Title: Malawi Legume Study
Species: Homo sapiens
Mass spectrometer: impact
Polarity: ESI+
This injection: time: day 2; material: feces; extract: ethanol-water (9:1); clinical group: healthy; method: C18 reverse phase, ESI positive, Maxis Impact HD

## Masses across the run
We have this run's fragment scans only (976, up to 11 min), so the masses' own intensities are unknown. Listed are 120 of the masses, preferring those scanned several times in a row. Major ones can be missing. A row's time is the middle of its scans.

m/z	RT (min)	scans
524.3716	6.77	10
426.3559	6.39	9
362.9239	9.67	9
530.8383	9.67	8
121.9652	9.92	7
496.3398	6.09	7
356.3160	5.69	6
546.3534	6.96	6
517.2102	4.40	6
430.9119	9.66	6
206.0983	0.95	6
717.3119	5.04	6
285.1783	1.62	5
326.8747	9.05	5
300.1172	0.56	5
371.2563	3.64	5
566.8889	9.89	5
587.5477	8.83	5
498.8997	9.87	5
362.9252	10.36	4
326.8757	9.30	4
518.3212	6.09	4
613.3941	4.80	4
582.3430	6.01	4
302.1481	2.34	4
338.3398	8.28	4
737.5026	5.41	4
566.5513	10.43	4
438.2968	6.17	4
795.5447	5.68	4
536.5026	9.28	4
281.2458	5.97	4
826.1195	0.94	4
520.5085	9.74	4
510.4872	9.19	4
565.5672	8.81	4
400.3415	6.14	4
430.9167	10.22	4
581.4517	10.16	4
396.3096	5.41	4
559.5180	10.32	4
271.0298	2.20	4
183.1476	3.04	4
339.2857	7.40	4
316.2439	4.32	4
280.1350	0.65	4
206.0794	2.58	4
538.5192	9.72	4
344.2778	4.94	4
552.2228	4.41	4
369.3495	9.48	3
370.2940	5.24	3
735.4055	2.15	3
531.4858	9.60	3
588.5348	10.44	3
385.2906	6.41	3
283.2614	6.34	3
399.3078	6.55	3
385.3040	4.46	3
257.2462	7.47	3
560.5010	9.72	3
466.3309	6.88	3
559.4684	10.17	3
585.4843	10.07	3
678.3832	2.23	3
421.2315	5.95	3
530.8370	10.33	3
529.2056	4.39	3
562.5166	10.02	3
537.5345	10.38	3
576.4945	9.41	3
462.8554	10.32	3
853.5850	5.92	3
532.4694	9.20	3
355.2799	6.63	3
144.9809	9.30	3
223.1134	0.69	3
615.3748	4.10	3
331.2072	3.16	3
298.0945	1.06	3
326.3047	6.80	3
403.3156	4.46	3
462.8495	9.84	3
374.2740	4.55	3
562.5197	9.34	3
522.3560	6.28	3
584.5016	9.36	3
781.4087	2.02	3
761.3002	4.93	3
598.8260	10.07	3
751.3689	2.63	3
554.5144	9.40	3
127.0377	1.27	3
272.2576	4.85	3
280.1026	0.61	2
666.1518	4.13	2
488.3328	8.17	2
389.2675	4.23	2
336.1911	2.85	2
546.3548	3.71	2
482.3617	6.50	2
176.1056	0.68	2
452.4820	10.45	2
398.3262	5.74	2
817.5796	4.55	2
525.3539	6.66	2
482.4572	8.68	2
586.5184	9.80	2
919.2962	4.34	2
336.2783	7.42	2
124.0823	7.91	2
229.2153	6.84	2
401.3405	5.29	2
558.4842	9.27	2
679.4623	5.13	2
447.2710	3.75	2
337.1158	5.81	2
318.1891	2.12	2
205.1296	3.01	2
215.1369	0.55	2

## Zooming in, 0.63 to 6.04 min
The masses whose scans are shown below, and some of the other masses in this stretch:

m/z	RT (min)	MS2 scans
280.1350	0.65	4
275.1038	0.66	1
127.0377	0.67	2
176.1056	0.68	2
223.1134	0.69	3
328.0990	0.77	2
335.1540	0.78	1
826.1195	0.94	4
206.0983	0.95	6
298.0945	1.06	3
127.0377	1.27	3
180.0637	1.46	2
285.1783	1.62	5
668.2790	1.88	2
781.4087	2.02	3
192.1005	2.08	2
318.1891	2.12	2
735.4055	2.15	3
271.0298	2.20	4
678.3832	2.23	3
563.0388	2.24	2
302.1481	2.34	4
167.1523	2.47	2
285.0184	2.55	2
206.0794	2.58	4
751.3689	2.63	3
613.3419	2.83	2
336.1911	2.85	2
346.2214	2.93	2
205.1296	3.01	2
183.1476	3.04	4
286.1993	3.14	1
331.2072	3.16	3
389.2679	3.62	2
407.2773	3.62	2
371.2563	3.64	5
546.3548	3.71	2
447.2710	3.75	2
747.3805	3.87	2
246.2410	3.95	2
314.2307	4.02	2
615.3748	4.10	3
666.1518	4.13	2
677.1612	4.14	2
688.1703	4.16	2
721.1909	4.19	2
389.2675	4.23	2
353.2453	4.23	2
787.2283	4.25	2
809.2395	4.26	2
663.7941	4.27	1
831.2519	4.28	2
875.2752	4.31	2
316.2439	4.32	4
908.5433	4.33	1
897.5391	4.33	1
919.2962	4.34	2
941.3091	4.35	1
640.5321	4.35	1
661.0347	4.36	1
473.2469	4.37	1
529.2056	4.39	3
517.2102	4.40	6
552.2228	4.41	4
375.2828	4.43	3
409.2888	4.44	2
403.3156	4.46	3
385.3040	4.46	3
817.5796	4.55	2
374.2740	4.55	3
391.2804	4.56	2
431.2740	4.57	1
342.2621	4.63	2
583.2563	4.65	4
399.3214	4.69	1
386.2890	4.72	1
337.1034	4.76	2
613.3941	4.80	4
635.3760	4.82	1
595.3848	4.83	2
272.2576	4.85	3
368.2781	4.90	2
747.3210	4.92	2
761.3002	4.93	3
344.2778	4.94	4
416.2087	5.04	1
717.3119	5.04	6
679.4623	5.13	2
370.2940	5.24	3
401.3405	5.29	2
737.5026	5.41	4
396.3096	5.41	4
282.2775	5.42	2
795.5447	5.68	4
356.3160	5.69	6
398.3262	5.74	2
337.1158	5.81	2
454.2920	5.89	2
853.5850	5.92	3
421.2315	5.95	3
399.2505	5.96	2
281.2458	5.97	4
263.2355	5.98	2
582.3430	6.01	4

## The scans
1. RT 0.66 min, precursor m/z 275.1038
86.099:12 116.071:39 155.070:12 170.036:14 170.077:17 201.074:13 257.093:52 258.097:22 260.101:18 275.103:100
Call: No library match. No formula scored well. Precursor loses H2O to 257.093. Fragments with one fitting formula: 116.071 C5H10NO2+.

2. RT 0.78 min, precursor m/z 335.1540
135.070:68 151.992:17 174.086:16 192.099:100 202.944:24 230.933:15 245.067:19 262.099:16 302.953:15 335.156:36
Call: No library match. No formula scored well. Fragments with one fitting formula: 174.086 C6H12N3O3+.

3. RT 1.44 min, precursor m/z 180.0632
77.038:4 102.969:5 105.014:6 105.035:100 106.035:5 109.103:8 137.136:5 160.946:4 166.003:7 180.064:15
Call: Tentative composition C7H11NNaO3+. Another ion of the same compound would help confirm this. Some main peaks are unassigned, so the spectrum may be mixed.

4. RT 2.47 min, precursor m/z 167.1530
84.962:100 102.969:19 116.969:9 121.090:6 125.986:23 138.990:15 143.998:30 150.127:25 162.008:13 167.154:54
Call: Ion formula C10H19N2+; adduct and structure open. A better scan would help confirm this. Some main peaks are unassigned, so the spectrum may be mixed.

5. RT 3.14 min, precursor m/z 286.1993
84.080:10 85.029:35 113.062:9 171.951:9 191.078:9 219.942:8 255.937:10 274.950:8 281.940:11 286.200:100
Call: Ion formula C15H28NO4+; adduct and structure open. A better scan would help confirm this.

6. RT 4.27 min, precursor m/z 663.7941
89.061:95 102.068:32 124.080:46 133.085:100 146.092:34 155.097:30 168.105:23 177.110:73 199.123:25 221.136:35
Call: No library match. No formula scored well. Fragments with one fitting formula: 89.061 C4H9O2+. Often a marker: 89.061 (polyethylene glycol unit); isomers are possible.

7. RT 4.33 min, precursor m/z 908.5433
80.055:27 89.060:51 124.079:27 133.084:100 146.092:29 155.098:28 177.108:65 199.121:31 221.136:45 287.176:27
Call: Tentative composition C48H78NO15+. A better scan would help confirm this.

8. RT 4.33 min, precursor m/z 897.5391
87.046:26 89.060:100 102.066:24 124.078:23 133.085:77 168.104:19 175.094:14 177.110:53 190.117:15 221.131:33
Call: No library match. No formula scored well. Fragments with one fitting formula: 102.066 C3H8N3O+, 89.060 C4H9O2+. Often a marker: 89.060 (polyethylene glycol unit); isomers are possible.

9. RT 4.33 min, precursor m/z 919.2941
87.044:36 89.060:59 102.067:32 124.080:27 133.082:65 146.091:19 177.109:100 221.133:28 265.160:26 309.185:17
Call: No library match. No formula scored well. Fragments with one fitting formula: 89.060 C4H9O2+, 87.044 C4H7O2+. Often a marker: 89.060 (polyethylene glycol unit); isomers are possible.

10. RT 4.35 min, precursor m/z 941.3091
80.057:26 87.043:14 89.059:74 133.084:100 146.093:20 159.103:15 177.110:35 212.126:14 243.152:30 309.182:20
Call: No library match. No formula scored well. Fragments with one fitting formula: 89.059 C4H9O2+, 87.043 C4H7O2+. Often a marker: 89.059 (polyethylene glycol unit); isomers are possible.

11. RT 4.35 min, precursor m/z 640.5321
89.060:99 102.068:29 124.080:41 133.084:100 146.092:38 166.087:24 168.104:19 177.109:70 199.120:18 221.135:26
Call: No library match. No formula scored well. Fragments with one fitting formula: 146.092 C5H12N3O2+, 89.060 C4H9O2+. Often a marker: 89.060 (polyethylene glycol unit); isomers are possible.

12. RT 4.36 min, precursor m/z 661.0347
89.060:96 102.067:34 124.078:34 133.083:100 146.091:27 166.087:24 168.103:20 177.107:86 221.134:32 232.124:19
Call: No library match. No formula scored well. Fragments with one fitting formula: 168.103 C9H14NO2+, 146.091 C5H12N3O2+, 89.060 C4H9O2+. Often a marker: 89.060 (polyethylene glycol unit); isomers are possible.

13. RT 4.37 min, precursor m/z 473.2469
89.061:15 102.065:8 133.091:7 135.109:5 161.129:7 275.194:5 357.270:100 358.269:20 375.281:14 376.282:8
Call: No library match. No formula scored well. Fragments with one fitting formula: 102.065 C3H8N3O+, 89.061 C4H9O2+. Often a marker: 89.061 (polyethylene glycol unit); isomers are possible.

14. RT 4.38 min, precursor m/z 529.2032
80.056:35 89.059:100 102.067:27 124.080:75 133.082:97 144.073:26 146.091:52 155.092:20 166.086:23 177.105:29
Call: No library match. No formula scored well. Fragments with one fitting formula: 89.059 C4H9O2+. Often a marker: 89.059 (polyethylene glycol unit); isomers are possible.

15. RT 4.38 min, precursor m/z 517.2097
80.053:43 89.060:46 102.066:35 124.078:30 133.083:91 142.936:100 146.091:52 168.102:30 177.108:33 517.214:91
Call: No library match. No formula scored well. Fragments with one fitting formula: 89.060 C4H9O2+. Often a marker: 89.060 (polyethylene glycol unit); isomers are possible.

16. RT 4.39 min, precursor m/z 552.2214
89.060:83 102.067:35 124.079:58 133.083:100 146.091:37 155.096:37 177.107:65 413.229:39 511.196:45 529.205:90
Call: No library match. No formula scored well. Fragments with one fitting formula: 89.060 C4H9O2+. Often a marker: 89.060 (polyethylene glycol unit); isomers are possible.

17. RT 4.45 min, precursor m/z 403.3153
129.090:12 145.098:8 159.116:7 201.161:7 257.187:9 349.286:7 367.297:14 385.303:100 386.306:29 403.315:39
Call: Tentative composition C21H43N2O5+. A better scan would help confirm this.
Assigned peaks: m/z 129.090 C7H13O2+; m/z 145.098 C6H13N2O2+; m/z 159.116 C12H15+; m/z 201.161 C10H21N2O2+; m/z 257.187 C13H25N2O3+; m/z 349.286 C21H37N2O2+; m/z 367.297 C21H39N2O3+; m/z 385.303 C21H41N2O4+; m/z 403.315 precursor

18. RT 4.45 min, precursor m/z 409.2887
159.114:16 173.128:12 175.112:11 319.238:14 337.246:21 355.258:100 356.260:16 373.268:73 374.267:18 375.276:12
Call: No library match. No formula scored well. Precursor loses 2 H2O to 373.268, 3 H2O to 355.258.

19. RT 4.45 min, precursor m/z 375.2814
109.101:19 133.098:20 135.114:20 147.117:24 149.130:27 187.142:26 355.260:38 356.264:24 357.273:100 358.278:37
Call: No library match. No formula scored well. Fragments with one fitting formula: 147.117 C11H15+, 109.101 C8H13+.

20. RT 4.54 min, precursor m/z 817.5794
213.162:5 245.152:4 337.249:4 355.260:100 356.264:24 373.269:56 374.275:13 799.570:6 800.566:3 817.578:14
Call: Ion formula C48H81O10+; adduct and structure open. A better scan would help confirm this.

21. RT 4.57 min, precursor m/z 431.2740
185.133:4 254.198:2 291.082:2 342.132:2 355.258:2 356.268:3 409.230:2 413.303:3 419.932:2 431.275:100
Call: Tentative composition C24H40NaO5+. A better scan would help confirm this.

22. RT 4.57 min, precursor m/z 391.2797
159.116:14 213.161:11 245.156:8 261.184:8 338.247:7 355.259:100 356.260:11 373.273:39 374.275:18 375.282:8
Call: Tentative composition C22H40NaO4+. A better scan would help confirm this.
Assigned peaks: m/z 261.184 C15H26NaO2+; m/z 373.273 C22H38NaO3+

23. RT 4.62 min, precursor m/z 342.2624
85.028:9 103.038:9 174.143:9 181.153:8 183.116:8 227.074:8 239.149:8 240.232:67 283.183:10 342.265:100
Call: Tentative composition C19H36NO4+. A better scan would help confirm this.
Assigned peaks: m/z 85.028 C4H5O2+; m/z 103.038 C4H7O3+; m/z 183.116 C14H15+; m/z 240.232 C15H30NO+; m/z 342.265 precursor

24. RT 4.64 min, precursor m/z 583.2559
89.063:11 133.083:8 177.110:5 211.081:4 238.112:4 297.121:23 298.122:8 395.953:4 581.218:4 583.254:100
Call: Tentative composition C33H35N4O6+.

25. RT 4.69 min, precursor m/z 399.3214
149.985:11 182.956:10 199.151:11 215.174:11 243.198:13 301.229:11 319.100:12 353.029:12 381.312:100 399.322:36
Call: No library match. Ranked ion formulas (unconfirmed): C22H43N2O4+, score 0.89. If right, neutral C22H42N2O4, [M+H]+. Assuming C22H43N2O4+: assigned product ions: 381.312 C22H41N2O3+, 301.229 C19H29N2O+, 215.174 C11H23N2O2+. Precursor loses H2O to 381.312.

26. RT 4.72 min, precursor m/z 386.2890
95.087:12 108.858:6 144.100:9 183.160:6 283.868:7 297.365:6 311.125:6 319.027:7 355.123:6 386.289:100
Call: Tentative composition C21H40NO5+. A better scan would help confirm this.

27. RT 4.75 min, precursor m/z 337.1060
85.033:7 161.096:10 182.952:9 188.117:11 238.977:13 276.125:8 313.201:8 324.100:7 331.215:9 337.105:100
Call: Tentative composition C18H18NaO5+. Another ion of the same compound would help confirm this.

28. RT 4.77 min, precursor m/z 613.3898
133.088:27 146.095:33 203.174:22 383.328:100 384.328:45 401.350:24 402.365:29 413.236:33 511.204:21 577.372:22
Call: Tentative composition C33H57O10+. A better scan would help confirm this. Some main peaks are unassigned, so the spectrum may be mixed.

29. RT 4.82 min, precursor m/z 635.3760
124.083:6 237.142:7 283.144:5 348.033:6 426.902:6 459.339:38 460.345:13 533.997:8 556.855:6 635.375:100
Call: Tentative composition C33H56NaO10+. A better scan would help confirm this.

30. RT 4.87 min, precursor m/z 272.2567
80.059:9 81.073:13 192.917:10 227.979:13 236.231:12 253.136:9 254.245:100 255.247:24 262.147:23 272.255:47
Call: Ion formula C16H34NO2+; adduct and structure open. A better scan would help confirm this.

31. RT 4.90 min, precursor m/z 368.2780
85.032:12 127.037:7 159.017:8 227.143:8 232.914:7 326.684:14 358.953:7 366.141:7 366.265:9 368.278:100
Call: Tentative composition C21H38NO4+. A better scan would help confirm this.

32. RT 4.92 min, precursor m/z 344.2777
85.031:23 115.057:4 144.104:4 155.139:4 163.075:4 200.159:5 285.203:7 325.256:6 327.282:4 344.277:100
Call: Ion formula C19H38NO4+; adduct and structure open. A better scan would help confirm this.

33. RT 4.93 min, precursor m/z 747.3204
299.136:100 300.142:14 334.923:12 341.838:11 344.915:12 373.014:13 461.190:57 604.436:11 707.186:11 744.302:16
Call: Tentative composition C39H47N4O11+. A better scan would help confirm this.
Possible structures for C39H46N4O11 [M+H]+ (probability): C=CC1=C(C)C(=Cc2[nH]c(Cc3[nH]c(C=C4NC(=O)C(C)=C4C=C)c(C)c3CCC(=O)OCC3OC(O)C(O)C(O)C3O)c(CCC(=O)O)c2C)NC1=O: 0.25; C=CC1=C(C)C(=Cc2[nH]c(Cc3[nH]c(C=C4NC(=O)C(C)=C4C=C)c(C)c3CCC(=O)O)c(CCC(=O)OC3OC(CO)C(O)C(O)C3O)c2C)NC1=O: 0.04; something else: 0.71

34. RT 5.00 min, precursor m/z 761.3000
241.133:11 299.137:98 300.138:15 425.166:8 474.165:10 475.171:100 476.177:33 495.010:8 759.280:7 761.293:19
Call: Likely formula C39H44N4O12 ([M+H]+, ion C39H45N4O12+). Likely class: Tetrapyrroles and derivatives.
Assigned peaks: m/z 241.133 C15H17N2O+; m/z 474.165 C26H24N3O6+
Possible structures for C39H44N4O12 [M+H]+ (probability): Bilirubin glucuronide, C=CC1=C(C)C(=Cc2[nH]c(Cc3[nH]c(C=C4NC(=O)C(C)=C4C=C)c(C)c3CCC(=O)O)c(CCC(=O)OC3OC(C(=O)O)C(O)C(O)C3O)c2C)NC1=O: 0.22; mono(glucosyluronic acid)bilirubin, C=CC1=C(C)C(=Cc2[nH]c(Cc3[nH]c(C=C4NC(=O)C(C)=C4C=C)c(C)c3CCC(=O)OC3OC(C(=O)O)C(O)C(O)C3O)c(CCC(=O)O)c2C)NC1=O: 0.13; C=CC1=C(C)C(=Cc2[nH]c(Cc3[nH]c(C=C4NC(=O)C(C)=C4C=C)c(C)c3CCC(=O)O)c(CCC(=O)OC3C(O)OC(C(=O)O)C(O)C3O)c2C)NC1=O: 0.12; C=CC1=C(C)C(=Cc2[nH]c(Cc3[nH]c(C=C4NC(=O)C(C)=C4C=C)c(C)c3CCC(=O)OC3C(O)C(O)OC(C(=O)O)C3O)c(CCC(=O)O)c2C)NC1=O: 0.04; C=CC1=C(C)C(=Cc2[nH]c(Cc3[nH]c(C=C4NC(=O)C(C)=C4C=C)c(C)c3CCC(=O)O)c(CCC(=O)OC3C(O)C(O)OC(C(=O)O)C3O)c2C)NC1=O: 0.03; something else: 0.46

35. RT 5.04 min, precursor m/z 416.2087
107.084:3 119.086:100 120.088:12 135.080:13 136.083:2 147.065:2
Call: Tentative composition C23H30NO6+. A better scan would help confirm this.
Assigned peaks: m/z 119.086 C9H11+; m/z 135.080 C9H11O+

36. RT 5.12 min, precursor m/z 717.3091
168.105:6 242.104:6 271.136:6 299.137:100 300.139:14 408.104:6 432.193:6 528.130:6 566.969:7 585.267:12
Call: Tentative composition C38H45N4O10+. A better scan would help confirm this.
Assigned peaks: m/z 242.104 C11H16NO5+; m/z 408.104 C17H18N3O9+; m/z 528.130 C29H22NO9+
Possible structures for C38H44N4O10 [M+H]+ (probability): C=CC1=C(C)C(=Cc2[nH]c(Cc3[nH]c(C=C4NC(=O)C(C)=C4C=C)c(C)c3CCC(=O)O)c(CCC(=O)OC3OCC(O)C(O)C3O)c2C)NC1=O: 0.25; something else: 0.75

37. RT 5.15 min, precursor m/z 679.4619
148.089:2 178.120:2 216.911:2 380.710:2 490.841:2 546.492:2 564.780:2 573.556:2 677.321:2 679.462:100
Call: Tentative composition C33H68NaO12+. Another ion of the same compound would help confirm this.

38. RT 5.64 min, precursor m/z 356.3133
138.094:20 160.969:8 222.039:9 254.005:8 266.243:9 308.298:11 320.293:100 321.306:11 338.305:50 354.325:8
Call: Ion formula C21H42NO3+; adduct and structure open. A better scan would help confirm this.
Assigned peaks: m/z 320.293 C21H38NO+; m/z 338.305 C21H40NO2+

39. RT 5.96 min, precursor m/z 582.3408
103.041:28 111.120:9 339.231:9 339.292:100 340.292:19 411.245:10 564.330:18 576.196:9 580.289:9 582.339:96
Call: Tentative composition C27H53NO10P+. A better scan would help confirm this.
Assigned peaks: m/z 339.231 C16H36O5P+; m/z 564.330 C27H51NO9P+; m/z 582.339 precursor
Possible structures for C27H52NO10P [M+H]+ (probability): CCCCCCCCCCCCCCCCC(=O)NC(COP(=O)(O)OCC(O)COC(=O)CCC)C(=O)O: 0.10; something else: 0.90

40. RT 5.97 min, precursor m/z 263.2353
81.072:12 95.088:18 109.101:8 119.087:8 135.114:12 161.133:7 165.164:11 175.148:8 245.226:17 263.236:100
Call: Tentative composition C18H31O+.

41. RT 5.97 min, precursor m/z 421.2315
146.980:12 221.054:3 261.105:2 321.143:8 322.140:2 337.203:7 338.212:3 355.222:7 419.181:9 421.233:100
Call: Ion formula C18H39NaO7P+; adduct and structure open. A better scan would help confirm this.

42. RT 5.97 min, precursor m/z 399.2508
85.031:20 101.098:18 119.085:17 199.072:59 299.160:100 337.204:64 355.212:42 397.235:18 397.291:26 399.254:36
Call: Tentatively Tri(butoxyethyl)phosphate, CCCCOCCOP(=O)(OCCOCCCC)OCCOCCCC (C18H39O7P, [M+H]+).

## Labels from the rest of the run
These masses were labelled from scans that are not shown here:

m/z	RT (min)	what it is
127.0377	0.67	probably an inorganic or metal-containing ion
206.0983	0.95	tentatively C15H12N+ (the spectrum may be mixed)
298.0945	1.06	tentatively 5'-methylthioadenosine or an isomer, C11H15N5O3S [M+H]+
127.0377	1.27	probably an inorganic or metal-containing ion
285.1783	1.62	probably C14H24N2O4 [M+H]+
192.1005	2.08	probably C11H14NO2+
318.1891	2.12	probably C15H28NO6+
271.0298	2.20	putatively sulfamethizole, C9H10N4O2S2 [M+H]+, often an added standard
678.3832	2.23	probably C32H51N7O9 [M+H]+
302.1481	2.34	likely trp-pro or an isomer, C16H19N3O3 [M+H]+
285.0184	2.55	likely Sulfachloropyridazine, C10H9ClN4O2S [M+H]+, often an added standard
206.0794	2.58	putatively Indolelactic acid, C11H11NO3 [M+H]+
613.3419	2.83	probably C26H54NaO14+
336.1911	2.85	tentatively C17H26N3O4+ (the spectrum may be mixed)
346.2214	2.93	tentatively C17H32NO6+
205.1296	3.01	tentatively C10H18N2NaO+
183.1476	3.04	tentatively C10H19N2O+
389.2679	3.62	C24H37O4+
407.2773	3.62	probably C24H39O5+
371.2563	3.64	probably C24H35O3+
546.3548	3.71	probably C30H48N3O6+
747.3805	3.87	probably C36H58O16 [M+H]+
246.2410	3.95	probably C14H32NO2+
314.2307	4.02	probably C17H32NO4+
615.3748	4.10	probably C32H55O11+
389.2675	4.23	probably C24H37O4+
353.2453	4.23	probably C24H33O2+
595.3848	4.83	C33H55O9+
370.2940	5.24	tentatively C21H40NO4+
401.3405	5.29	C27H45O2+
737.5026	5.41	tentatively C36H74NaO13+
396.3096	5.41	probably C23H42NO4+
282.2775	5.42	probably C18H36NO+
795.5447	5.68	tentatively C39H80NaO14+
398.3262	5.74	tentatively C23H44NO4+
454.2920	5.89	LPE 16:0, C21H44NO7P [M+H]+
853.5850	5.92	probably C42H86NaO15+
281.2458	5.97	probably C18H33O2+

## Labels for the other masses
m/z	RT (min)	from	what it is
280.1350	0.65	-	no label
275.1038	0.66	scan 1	no label
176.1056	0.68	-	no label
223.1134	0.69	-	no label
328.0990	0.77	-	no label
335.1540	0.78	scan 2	no label
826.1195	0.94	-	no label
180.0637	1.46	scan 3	tentatively C7H11NNaO3+ (the spectrum may be mixed)
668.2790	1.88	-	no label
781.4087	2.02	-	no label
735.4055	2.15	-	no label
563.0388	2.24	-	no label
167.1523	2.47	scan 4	probably C10H19N2+ (the spectrum may be mixed)
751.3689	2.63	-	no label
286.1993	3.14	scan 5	probably C15H28NO4+
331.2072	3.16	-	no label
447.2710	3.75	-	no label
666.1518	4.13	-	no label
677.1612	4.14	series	probably an ethoxylated polymer, one of a series 44.026 Da apart in neutral mass
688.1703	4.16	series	probably an ethoxylated polymer, one of a series 44.026 Da apart in neutral mass
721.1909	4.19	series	probably an ethoxylated polymer, one of a series 44.026 Da apart in neutral mass
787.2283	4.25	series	probably an ethoxylated polymer, one of a series 44.026 Da apart in neutral mass
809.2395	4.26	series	probably an ethoxylated polymer, one of a series 44.026 Da apart in neutral mass
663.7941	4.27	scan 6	no label
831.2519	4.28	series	probably an ethoxylated polymer, one of a series 44.026 Da apart in neutral mass
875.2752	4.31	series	probably an ethoxylated polymer, one of a series 44.026 Da apart in neutral mass
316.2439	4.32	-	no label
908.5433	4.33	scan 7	tentatively C48H78NO15+
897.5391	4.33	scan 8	no label
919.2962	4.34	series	probably an ethoxylated polymer, one of a series 44.026 Da apart in neutral mass
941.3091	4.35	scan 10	no label
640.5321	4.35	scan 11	no label
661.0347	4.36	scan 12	no label
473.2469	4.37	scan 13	no label
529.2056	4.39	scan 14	no label
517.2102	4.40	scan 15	no label
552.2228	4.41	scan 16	no label
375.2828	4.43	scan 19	no label
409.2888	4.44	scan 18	no label
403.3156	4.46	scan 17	tentatively C21H43N2O5+
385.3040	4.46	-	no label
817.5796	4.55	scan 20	probably C48H81O10+
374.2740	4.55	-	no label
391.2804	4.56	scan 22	tentatively C22H40NaO4+
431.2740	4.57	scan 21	tentatively C24H40NaO5+
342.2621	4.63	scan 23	tentatively C19H36NO4+
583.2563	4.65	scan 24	tentatively C33H35N4O6+
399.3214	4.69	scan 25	no label
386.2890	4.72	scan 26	tentatively C21H40NO5+
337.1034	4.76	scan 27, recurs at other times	tentatively C18H18NaO5+ (perhaps background, or a peak's tail)
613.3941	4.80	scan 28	tentatively C33H57O10+ (the spectrum may be mixed)
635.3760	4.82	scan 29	tentatively C33H56NaO10+
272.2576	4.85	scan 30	probably C16H34NO2+
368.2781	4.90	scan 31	tentatively C21H38NO4+
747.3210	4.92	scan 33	tentatively C39H47N4O11+
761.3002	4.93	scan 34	probably C39H44N4O12 [M+H]+
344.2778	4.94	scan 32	probably C19H38NO4+
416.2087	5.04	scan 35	tentatively C23H30NO6+
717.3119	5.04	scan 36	tentatively C38H45N4O10+
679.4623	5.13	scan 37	tentatively C33H68NaO12+
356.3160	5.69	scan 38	probably C21H42NO3+
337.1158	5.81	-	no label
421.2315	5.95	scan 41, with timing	probably [M+Na]+ of the molecule that gives 399.2505 (tentatively Tri(butoxyethyl)phosphate), usually a lab contaminant
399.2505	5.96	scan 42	tentatively Tri(butoxyethyl)phosphate, C18H39O7P [M+H]+, usually a lab contaminant
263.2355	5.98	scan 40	tentatively C18H31O+
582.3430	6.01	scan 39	tentatively C27H53NO10P+

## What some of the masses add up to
- At 5.96 min, 2 masses probably come from one molecule, tentatively Tri(butoxyethyl)phosphate (C18H39O7P), usually a lab contaminant: 399.2505 [M+H]+ and 421.2315 [M+Na]+.